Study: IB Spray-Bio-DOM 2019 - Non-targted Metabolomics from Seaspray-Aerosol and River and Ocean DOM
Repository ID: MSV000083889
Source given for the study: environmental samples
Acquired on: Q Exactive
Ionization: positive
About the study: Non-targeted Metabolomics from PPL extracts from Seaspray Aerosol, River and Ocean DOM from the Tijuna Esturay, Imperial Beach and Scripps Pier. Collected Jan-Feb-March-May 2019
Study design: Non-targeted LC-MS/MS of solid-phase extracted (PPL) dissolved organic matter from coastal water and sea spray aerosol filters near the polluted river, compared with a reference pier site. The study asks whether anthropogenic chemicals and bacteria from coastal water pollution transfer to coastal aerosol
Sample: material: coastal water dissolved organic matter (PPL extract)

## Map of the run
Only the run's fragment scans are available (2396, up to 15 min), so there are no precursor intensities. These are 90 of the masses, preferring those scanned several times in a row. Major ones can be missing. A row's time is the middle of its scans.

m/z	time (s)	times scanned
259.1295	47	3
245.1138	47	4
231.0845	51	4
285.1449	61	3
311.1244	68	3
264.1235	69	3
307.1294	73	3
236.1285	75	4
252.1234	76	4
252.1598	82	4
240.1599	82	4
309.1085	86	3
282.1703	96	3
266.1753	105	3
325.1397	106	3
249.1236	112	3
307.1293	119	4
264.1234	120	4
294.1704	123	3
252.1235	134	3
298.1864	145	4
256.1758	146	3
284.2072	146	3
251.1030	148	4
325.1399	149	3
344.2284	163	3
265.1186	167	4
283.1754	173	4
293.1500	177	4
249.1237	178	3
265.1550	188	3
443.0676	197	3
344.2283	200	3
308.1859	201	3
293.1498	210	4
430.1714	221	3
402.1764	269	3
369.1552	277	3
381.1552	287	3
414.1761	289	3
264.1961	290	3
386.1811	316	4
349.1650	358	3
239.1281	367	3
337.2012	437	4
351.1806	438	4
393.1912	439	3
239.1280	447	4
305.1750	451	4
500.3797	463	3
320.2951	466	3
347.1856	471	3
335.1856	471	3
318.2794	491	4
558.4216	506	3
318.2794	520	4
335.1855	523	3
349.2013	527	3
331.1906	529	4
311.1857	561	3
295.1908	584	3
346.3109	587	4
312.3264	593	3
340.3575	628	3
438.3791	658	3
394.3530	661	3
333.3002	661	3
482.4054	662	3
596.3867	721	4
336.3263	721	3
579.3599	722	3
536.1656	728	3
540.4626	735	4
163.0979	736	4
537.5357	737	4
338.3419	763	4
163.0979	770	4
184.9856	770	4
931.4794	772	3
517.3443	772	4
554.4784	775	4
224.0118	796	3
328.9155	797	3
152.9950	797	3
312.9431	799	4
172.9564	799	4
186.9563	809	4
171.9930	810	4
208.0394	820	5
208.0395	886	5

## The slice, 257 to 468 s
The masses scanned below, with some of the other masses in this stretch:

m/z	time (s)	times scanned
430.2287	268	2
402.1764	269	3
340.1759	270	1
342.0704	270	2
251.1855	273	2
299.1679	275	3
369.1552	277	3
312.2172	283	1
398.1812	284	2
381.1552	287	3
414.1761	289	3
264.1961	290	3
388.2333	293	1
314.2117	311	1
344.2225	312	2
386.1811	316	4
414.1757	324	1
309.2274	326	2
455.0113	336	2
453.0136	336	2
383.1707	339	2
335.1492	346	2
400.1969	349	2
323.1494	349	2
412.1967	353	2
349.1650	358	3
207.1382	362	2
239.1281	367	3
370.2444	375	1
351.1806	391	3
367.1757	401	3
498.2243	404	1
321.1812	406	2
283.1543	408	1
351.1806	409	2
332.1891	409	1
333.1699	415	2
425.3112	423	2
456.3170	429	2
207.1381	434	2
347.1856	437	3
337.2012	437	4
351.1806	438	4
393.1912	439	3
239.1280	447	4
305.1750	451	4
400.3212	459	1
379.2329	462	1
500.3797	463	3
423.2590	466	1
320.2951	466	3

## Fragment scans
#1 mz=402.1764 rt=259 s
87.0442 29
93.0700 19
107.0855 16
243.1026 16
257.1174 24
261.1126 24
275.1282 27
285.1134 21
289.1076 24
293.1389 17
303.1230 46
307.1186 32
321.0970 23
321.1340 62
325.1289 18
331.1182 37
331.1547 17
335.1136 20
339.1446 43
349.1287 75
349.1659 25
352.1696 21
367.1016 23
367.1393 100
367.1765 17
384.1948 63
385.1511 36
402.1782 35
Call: Ion C18H28NO9+, likely [M+NH4]+ of C18H24O9; structure open.
Peak assignments: 402.1782 precursor; 367.1393 C18H23O8+ (H2O + NH3 lost); 349.1287 C18H21O7+ (2 H2O + NH3 lost); 339.1446 C17H23O7+ (CH5NO2 lost); 335.1136 C17H19O7+; 331.1182 C18H19O6+; 325.1289 C16H21O7+ (C2H7NO2 lost); 321.1340 C17H21O6+; 321.0970 C16H17O7+; 307.1186 C16H19O6+; 303.1230 C17H19O5+; 293.1389 C16H21O5+ (C2H7NO4 lost); 289.1076 C16H17O5+; 285.1134 C17H17O4+; 275.1282 C16H19O4+; 261.1126 C15H17O4+; 257.1174 C16H17O3+; 243.1026 C15H15O3+; 107.0855 C8H11+; 93.0700 C7H9+; 87.0442 C4H7O2+

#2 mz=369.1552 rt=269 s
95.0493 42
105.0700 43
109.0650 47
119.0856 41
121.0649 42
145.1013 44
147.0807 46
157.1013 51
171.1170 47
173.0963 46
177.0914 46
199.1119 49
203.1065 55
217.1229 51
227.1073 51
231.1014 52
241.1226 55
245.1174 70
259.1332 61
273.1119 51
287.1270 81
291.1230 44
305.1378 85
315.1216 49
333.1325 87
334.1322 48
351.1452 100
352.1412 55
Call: Ion C18H25O8+, likely [M+H]+ of C18H24O8; structure open.
Peak assignments: 351.1452 C18H23O7+ (H2O lost); 305.1378 C17H21O5+ (CH2O2 + H2O lost); 291.1230 C16H19O5+ (C2H6O3 lost); 273.1119 C16H17O4+; 259.1332 C16H19O3+ (C2H6O5 lost); 245.1174 C15H17O3+ (C3H8O5 lost); 241.1226 C16H17O2+; 231.1014 C14H15O3+ (C4H10O5 lost); 227.1073 C15H15O2+; 217.1229 C14H17O2+ (C4H8O6 lost); 203.1065 C13H15O2+ (C5H10O6 lost); 199.1119 C14H15O+ (C4H10O7 lost); 177.0914 C11H13O2+ (C7H12O6 lost); 173.0963 C12H13O+ (C6H12O7 lost); 171.1170 C13H15+ (C5H10O8 lost); 157.1013 C12H13+; 147.0807 C10H11O+; 145.1013 C11H13+; 121.0649 C8H9O+; 119.0856 C9H11+; 109.0650 C7H9O+; 105.0700 C8H9+; 95.0493 C6H7O+

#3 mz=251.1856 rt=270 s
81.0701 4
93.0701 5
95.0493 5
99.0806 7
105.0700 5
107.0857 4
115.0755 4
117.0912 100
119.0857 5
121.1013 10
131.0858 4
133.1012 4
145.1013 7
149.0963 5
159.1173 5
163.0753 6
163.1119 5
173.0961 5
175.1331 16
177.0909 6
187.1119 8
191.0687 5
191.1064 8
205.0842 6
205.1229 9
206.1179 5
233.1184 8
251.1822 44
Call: Ion C12H27O5+, likely [M+H]+ of C12H26O5; structure open. Likely class: Organooxygen compounds.
Peak assignments: 175.1331 C9H19O3+ (C3H8O2 lost); 163.1119 C11H15O+; 149.0963 C10H13O+; 133.1012 C10H13+; 131.0858 C10H11+; 121.1013 C9H13+; 119.0857 C9H11+; 117.0912 C6H13O2+ (C6H14O3 lost); 115.0755 C6H11O2+; 107.0857 C8H11+; 105.0700 C8H9+; 99.0806 C6H11O+; 95.0493 C6H7O+; 93.0701 C7H9+; 81.0701 C6H9+

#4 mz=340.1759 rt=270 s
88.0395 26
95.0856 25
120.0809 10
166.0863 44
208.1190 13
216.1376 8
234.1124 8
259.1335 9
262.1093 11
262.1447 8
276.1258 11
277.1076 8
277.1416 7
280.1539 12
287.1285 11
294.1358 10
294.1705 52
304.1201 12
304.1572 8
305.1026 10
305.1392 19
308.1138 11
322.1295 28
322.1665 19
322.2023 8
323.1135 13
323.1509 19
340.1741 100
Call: Ion C17H26NO6+, likely [M+H]+ of C17H25NO6; structure open.
Peak assignments: 340.1741 precursor; 305.1392 C17H21O5+ (H2O + NH3 lost); 294.1705 C16H24NO4+ (CH2O2 lost); 287.1285 C17H19O4+ (2 H2O + NH3 lost); 280.1539 C15H22NO4+ (C2H4O2 lost); 277.1076 C15H17O5+; 262.1447 C15H20NO3+ (C2H6O3 lost); 259.1335 C16H19O3+; 234.1124 C13H16NO3+ (C4H10O3 lost); 216.1376 C14H18NO+ (C3H8O5 lost); 208.1190 C8H18NO5+ (C9H8O lost); 166.0863 C9H12NO2+ (C8H14O4 lost); 120.0809 C8H10N+; 95.0856 C7H11+; 88.0395 C3H6NO2+

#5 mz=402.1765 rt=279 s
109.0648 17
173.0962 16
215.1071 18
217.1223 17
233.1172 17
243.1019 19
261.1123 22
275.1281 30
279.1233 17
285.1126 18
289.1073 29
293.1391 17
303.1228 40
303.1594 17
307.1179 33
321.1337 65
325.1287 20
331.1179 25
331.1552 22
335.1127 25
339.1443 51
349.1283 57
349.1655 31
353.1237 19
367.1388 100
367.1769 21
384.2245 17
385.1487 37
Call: Ion C18H28NO9+, likely [M+NH4]+ of C18H24O9; structure open.
Peak assignments: 385.1487 C18H25O9+ (NH3 lost); 367.1388 C18H23O8+ (H2O + NH3 lost); 353.1237 C17H21O8+; 349.1283 C18H21O7+ (2 H2O + NH3 lost); 339.1443 C17H23O7+ (CH5NO2 lost); 335.1127 C17H19O7+; 331.1179 C18H19O6+; 325.1287 C16H21O7+ (C2H7NO2 lost); 321.1337 C17H21O6+; 307.1179 C16H19O6+; 303.1228 C17H19O5+; 293.1391 C16H21O5+ (C2H7NO4 lost); 289.1073 C16H17O5+; 285.1126 C17H17O4+; 279.1233 C15H19O5+ (C3H9NO4 lost); 275.1281 C16H19O4+; 261.1123 C15H17O4+; 243.1019 C15H15O3+; 233.1172 C14H17O3+ (C4H11NO6 lost); 217.1223 C14H17O2+ (C4H11NO7 lost); 215.1071 C14H15O2+; 173.0962 C12H13O+; 109.0648 C7H9O+

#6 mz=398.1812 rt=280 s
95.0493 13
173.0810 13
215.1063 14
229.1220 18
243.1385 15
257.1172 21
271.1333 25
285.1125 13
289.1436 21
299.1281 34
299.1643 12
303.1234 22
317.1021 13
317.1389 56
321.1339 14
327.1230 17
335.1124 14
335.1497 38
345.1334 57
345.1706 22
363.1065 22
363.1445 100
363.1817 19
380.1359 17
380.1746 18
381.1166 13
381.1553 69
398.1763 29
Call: Ion C19H28NO8+, likely [M+NH4]+ of C19H24O8; structure open.
Peak assignments: 381.1553 C19H25O8+ (NH3 lost); 363.1445 C19H23O7+ (H2O + NH3 lost); 345.1334 C19H21O6+ (2 H2O + NH3 lost); 335.1497 C18H23O6+ (CH5NO2 lost); 335.1124 C17H19O7+; 327.1230 C19H19O5+; 321.1339 C17H21O6+ (C2H7NO2 lost); 317.1389 C18H21O5+; 317.1021 C17H17O6+; 303.1234 C17H19O5+; 299.1281 C18H19O4+; 289.1436 C17H21O4+ (C2H7NO4 lost); 285.1125 C17H17O4+; 271.1333 C17H19O3+; 257.1172 C16H17O3+; 243.1385 C16H19O2+ (C3H9NO6 lost); 229.1220 C15H17O2+ (C4H11NO6 lost); 215.1063 C14H15O2+ (C5H13NO6 lost); 173.0810 C8H13O4+; 95.0493 C6H7O+

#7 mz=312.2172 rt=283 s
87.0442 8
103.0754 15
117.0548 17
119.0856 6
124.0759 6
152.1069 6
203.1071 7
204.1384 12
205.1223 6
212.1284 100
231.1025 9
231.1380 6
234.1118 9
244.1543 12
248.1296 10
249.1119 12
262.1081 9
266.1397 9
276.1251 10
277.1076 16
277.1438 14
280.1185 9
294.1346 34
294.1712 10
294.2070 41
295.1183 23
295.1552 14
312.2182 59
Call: Mass differences fit H2O to 294.2070, C5H8 to 244.1543. Low-mass fragments fit 152.1069 C9H14NO+, 124.0759 C7H10NO+, 119.0856 C9H11+, 117.0548 C5H9O3+, 103.0754 C5H11O2+, 87.0442 C4H7O2+.

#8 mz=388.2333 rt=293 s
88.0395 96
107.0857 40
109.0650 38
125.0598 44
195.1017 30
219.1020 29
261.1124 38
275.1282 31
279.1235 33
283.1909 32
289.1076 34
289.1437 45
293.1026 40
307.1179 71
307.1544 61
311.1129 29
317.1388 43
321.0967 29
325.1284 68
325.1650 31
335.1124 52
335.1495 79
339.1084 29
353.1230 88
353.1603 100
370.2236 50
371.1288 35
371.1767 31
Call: Mass differences fit H2O to 370.2236. Low-mass fragments fit 125.0598 C7H9O2+, 109.0650 C7H9O+, 107.0857 C8H11+, 88.0395 C3H6NO2+.

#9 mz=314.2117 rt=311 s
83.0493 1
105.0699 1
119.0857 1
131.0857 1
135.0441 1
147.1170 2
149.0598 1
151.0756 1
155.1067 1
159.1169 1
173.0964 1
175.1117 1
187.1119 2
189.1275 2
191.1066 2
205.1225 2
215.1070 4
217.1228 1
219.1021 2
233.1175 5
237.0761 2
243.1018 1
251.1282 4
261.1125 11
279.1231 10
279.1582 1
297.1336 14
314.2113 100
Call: Low-mass fragments fit 159.1169 C12H15+, 155.1067 C9H15O2+, 151.0756 C9H11O2+, 147.1170 C11H15+, 131.0857 C10H11+, 119.0857 C9H11+, 105.0699 C8H9+, 83.0493 C5H7O+.

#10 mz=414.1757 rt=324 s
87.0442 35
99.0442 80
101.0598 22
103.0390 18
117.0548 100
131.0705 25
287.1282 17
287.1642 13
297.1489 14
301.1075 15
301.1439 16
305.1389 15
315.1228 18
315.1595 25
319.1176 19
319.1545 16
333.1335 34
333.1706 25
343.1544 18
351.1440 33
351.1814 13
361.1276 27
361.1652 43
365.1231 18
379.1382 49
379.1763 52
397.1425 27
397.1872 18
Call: Ion C19H28NO9+, likely [M+NH4]+ of C19H24O9; structure open.
Peak assignments: 379.1382 C19H23O8+ (H2O + NH3 lost); 365.1231 C18H21O8+; 361.1276 C19H21O7+ (2 H2O + NH3 lost); 351.1440 C18H23O7+ (CH5NO2 lost); 333.1335 C18H21O6+; 319.1545 C18H23O5+ (CH5NO4 lost); 319.1176 C17H19O6+; 315.1228 C18H19O5+; 305.1389 C17H21O5+ (C2H7NO4 lost); 301.1439 C18H21O4+; 301.1075 C17H17O5+; 287.1642 C18H23O3+ (CH5NO6 lost); 287.1282 C17H19O4+; 131.0705 C6H11O3+; 117.0548 C5H9O3+; 103.0390 C4H7O3+; 101.0598 C5H9O2+; 99.0442 C5H7O2+; 87.0442 C4H7O2+

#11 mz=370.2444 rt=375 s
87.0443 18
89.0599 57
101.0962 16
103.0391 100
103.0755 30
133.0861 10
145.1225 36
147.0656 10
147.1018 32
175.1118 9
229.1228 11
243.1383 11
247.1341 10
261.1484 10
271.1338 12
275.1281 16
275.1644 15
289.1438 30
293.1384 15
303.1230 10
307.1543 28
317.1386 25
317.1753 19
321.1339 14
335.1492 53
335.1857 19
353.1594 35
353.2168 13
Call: Ion C16H36NO8+, likely [M+NH4]+ of C16H32O8; structure open.

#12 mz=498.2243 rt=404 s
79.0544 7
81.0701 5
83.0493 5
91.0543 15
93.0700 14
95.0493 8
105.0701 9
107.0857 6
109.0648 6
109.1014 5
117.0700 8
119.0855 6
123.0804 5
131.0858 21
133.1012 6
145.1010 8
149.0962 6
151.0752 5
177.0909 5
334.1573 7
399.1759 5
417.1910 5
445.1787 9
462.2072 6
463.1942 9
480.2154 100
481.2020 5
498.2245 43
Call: Low-mass fragments fit 149.0962 C10H13O+, 145.1010 C11H13+, 133.1012 C10H13+, 131.0858 C10H11+, 119.0855 C9H11+, 117.0700 C9H9+, 109.1014 C8H13+, 109.0648 C7H9O+, 107.0857 C8H11+, 105.0701 C8H9+, 95.0493 C6H7O+, 93.0700 C7H9+, 91.0543 C7H7+, 79.0544 C6H7+.

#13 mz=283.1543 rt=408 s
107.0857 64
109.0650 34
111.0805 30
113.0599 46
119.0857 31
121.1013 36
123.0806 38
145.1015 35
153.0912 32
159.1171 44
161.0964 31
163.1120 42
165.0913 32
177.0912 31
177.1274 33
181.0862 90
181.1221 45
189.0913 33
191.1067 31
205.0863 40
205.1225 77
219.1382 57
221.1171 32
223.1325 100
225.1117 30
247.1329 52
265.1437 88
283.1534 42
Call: Ion C15H23O5+, likely [M+H]+ of C15H22O5; structure open.
Peak assignments: 283.1534 precursor; 265.1437 C15H21O4+ (H2O lost); 247.1329 C15H19O3+ (2 H2O lost); 225.1117 C12H17O4+ (C3H6O lost); 223.1325 C13H19O3+ (C2H4O2 lost); 221.1171 C13H17O3+ (C2H6O2 lost); 219.1382 C14H19O2+ (CH2O2 + H2O lost); 205.1225 C13H17O2+ (C2H6O3 lost); 205.0863 C12H13O3+; 191.1067 C12H15O2+ (C3H8O3 lost); 189.0913 C12H13O2+; 181.1221 C11H17O2+ (C4H6O3 lost); 181.0862 C10H13O3+ (C5H10O2 lost); 177.1274 C12H17O+ (C3H6O4 lost); 177.0912 C11H13O2+ (C4H10O3 lost); 165.0913 C10H13O2+ (C5H10O3 lost); 163.1120 C11H15O+ (C4H8O4 lost); 161.0964 C11H13O+ (C4H10O4 lost); 159.1171 C12H15+ (C3H8O5 lost); 153.0912 C9H13O2+ (C6H10O3 lost); 145.1015 C11H13+ (C4H10O5 lost); 123.0806 C8H11O+ (C7H12O4 lost); 121.1013 C9H13+ (C6H10O5 lost); 119.0857 C9H11+ (C6H12O5 lost); 113.0599 C6H9O2+ (C9H14O3 lost); 111.0805 C7H11O+ (C8H12O4 lost); 109.0650 C7H9O+ (C8H14O4 lost); 107.0857 C8H11+ (C7H12O5 lost)

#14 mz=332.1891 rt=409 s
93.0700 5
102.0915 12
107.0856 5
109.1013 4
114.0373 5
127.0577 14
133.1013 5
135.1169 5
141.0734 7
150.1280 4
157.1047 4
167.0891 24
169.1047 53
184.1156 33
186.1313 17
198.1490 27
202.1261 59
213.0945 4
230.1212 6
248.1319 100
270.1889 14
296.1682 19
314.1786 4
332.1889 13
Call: Ion C16H30NO4S+, likely [M+H]+ of C16H29NO4S; structure open.
Peak assignments: 332.1889 precursor; 314.1786 C16H28NO3S+ (H2O lost); 296.1682 C16H26NO2S+ (2 H2O lost); 270.1889 C15H28NOS+ (CH2O3 lost); 248.1319 C11H22NO3S+ (C5H8O lost); 230.1212 C11H20NO2S+ (C5H10O2 lost); 213.0945 C11H17O2S+ (C5H13NO2 lost); 202.1261 C10H20NOS+ (C6H10O3 lost); 198.1490 C11H20NO2+ (C5H10O2S lost); 186.1313 C10H20NS+ (C6H10O4 lost); 184.1156 C10H18NS+ (C6H12O4 lost); 169.1047 C10H17S+ (C6H13NO4 lost); 167.0891 C10H15S+ (C6H15NO4 lost); 157.1047 C9H17S+ (C7H13NO4 lost); 150.1280 C10H16N+ (C6H14O4S lost); 141.0734 C8H13S+ (C8H17NO4 lost); 135.1169 C10H15+ (C6H15NO4S lost); 133.1013 C10H13+; 127.0577 C7H11S+; 114.0373 C5H8NS+; 109.1013 C8H13+; 107.0856 C8H11+; 102.0915 C5H12NO+; 93.0700 C7H9+

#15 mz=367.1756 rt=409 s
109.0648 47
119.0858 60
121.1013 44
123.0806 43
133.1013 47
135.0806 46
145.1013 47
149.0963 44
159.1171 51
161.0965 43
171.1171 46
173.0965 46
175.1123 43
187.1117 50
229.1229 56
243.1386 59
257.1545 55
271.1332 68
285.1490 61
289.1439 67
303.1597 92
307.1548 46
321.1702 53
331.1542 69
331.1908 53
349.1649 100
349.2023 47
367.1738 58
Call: Ion C19H27O7+, likely [M+H]+ of C19H26O7; structure open.
Chance of each structure for C19H26O7 [M+H]+: Longilactone, CC1=CC(=O)C(O)C2(C)C1C(O)C1OC(=O)C3C(C)C(O)C(O)C2C13C: 8%; CC1C2OC(=O)C1C1(C)C(=O)C=C3C(C)(O)CC(O)C(O)C3(C)C1C2O: 3%; something else: 89%
Peak assignments: 367.1738 precursor; 349.1649 C19H25O6+ (H2O lost); 331.1542 C19H23O5+ (2 H2O lost); 321.1702 C18H25O5+ (CH2O2 lost); 307.1548 C17H23O5+ (C2H4O2 lost); 303.1597 C18H23O4+ (CH2O2 + H2O lost); 289.1439 C17H21O4+ (C2H6O3 lost); 285.1490 C18H21O3+; 271.1332 C17H19O3+; 257.1545 C17H21O2+ (C2H6O5 lost); 243.1386 C16H19O2+ (C3H8O5 lost); 229.1229 C15H17O2+ (C4H10O5 lost); 187.1117 C13H15O+ (C6H12O6 lost); 175.1123 C12H15O+ (C7H12O6 lost); 173.0965 C12H13O+ (C7H14O6 lost); 171.1171 C13H15+ (C6H12O7 lost); 161.0965 C11H13O+; 159.1171 C12H15+; 149.0963 C10H13O+; 145.1013 C11H13+; 135.0806 C9H11O+; 133.1013 C10H13+; 123.0806 C8H11O+; 121.1013 C9H13+; 119.0858 C9H11+; 109.0648 C7H9O+

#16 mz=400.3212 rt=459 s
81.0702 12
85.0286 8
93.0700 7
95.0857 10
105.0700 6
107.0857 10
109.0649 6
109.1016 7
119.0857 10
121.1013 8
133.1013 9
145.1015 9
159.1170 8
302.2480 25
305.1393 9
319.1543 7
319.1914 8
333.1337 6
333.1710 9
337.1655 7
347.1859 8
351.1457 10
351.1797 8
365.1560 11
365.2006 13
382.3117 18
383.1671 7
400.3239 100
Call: Mass differences fit H2O to 382.3117. Low-mass fragments fit 159.1170 C12H15+, 145.1015 C11H13+, 133.1013 C10H13+, 121.1013 C9H13+, 119.0857 C9H11+, 109.1016 C8H13+, 109.0649 C7H9O+, 107.0857 C8H11+, 105.0700 C8H9+, 95.0857 C7H11+, 93.0700 C7H9+, 85.0286 C4H5O2+, 81.0702 C6H9+.

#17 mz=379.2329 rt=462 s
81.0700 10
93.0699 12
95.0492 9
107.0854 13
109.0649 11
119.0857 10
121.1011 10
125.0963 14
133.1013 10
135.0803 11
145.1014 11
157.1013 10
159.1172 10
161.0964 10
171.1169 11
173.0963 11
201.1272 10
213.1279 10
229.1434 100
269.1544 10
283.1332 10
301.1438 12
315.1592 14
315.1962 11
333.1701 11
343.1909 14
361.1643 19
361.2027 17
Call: [M+H]+ of C18H34O8; a weak lead is O=C(O)CCCCCCCCC(=O)OCCOCCOCCOCCO or something close to it.
Chance of each structure for C18H34O8 [M+H]+: O=C(O)CCCCCCCCC(=O)OCCOCCOCCOCCO: 29%; something else: 71%
Peak assignments: 229.1434 C12H21O4+ (C6H14O4 lost); 201.1272 C14H17O+; 173.0963 C12H13O+; 171.1169 C13H15+; 161.0964 C11H13O+; 159.1172 C12H15+; 157.1013 C12H13+; 145.1014 C11H13+; 135.0803 C9H11O+; 133.1013 C10H13+; 125.0963 C8H13O+; 121.1011 C9H13+; 119.0857 C9H11+; 109.0649 C7H9O+; 107.0854 C8H11+; 95.0492 C6H7O+; 93.0699 C7H9+; 81.0700 C6H9+

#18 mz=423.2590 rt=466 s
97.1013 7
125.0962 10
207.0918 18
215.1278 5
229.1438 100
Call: Best ion formula, uncertain: C20H39O9+.
Peak assignments: 229.1438 C12H21O4+ (C8H18O5 lost); 215.1278 C11H19O4+; 125.0962 C8H13O+; 97.1013 C7H13+

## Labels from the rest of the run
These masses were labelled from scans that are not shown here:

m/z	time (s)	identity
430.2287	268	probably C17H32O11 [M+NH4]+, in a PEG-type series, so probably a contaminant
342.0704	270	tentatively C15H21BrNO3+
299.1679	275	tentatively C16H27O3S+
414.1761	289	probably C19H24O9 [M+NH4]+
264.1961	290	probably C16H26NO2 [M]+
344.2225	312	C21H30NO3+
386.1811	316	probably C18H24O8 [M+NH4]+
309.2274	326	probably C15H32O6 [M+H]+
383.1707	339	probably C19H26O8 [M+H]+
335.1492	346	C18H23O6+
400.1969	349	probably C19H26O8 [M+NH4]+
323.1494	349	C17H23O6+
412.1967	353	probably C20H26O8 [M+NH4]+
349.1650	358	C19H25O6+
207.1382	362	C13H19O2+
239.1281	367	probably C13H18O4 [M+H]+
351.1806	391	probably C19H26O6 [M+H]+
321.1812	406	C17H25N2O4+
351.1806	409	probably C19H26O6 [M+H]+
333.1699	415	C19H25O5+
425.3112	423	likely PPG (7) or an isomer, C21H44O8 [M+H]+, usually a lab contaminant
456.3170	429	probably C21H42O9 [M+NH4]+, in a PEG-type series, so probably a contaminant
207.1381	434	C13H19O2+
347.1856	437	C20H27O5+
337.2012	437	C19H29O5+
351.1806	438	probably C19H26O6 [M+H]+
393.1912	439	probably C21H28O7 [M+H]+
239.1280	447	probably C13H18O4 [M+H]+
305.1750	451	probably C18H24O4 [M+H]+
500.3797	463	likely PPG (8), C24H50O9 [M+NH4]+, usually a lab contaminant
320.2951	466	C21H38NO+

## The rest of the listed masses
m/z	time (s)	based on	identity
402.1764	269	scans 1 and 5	probably C18H24O9 [M+NH4]+
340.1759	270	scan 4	probably C17H25NO6 [M+H]+
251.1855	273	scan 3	probably C12H26O5 [M+H]+
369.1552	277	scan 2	probably C18H24O8 [M+H]+
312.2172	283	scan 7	unknown
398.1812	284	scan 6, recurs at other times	probably C19H24O8 [M+NH4]+ (perhaps background, or a peak's tail)
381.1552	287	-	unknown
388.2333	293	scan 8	unknown
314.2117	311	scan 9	unknown
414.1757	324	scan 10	probably C19H24O9 [M+NH4]+
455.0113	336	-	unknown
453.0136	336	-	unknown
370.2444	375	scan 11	probably C16H32O8 [M+NH4]+
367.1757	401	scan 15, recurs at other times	probably C19H26O7 [M+H]+ (perhaps background, or a peak's tail)
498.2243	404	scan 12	unknown
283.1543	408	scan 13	probably C15H22O5 [M+H]+
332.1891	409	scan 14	probably C16H29NO4S [M+H]+
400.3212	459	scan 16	unknown
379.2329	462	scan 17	tentatively O=C(O)CCCCCCCCC(=O)OCCOCCOCCOCCO or an isomer, C18H34O8 [M+H]+, usually a lab contaminant
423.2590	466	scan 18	tentatively C20H39O9+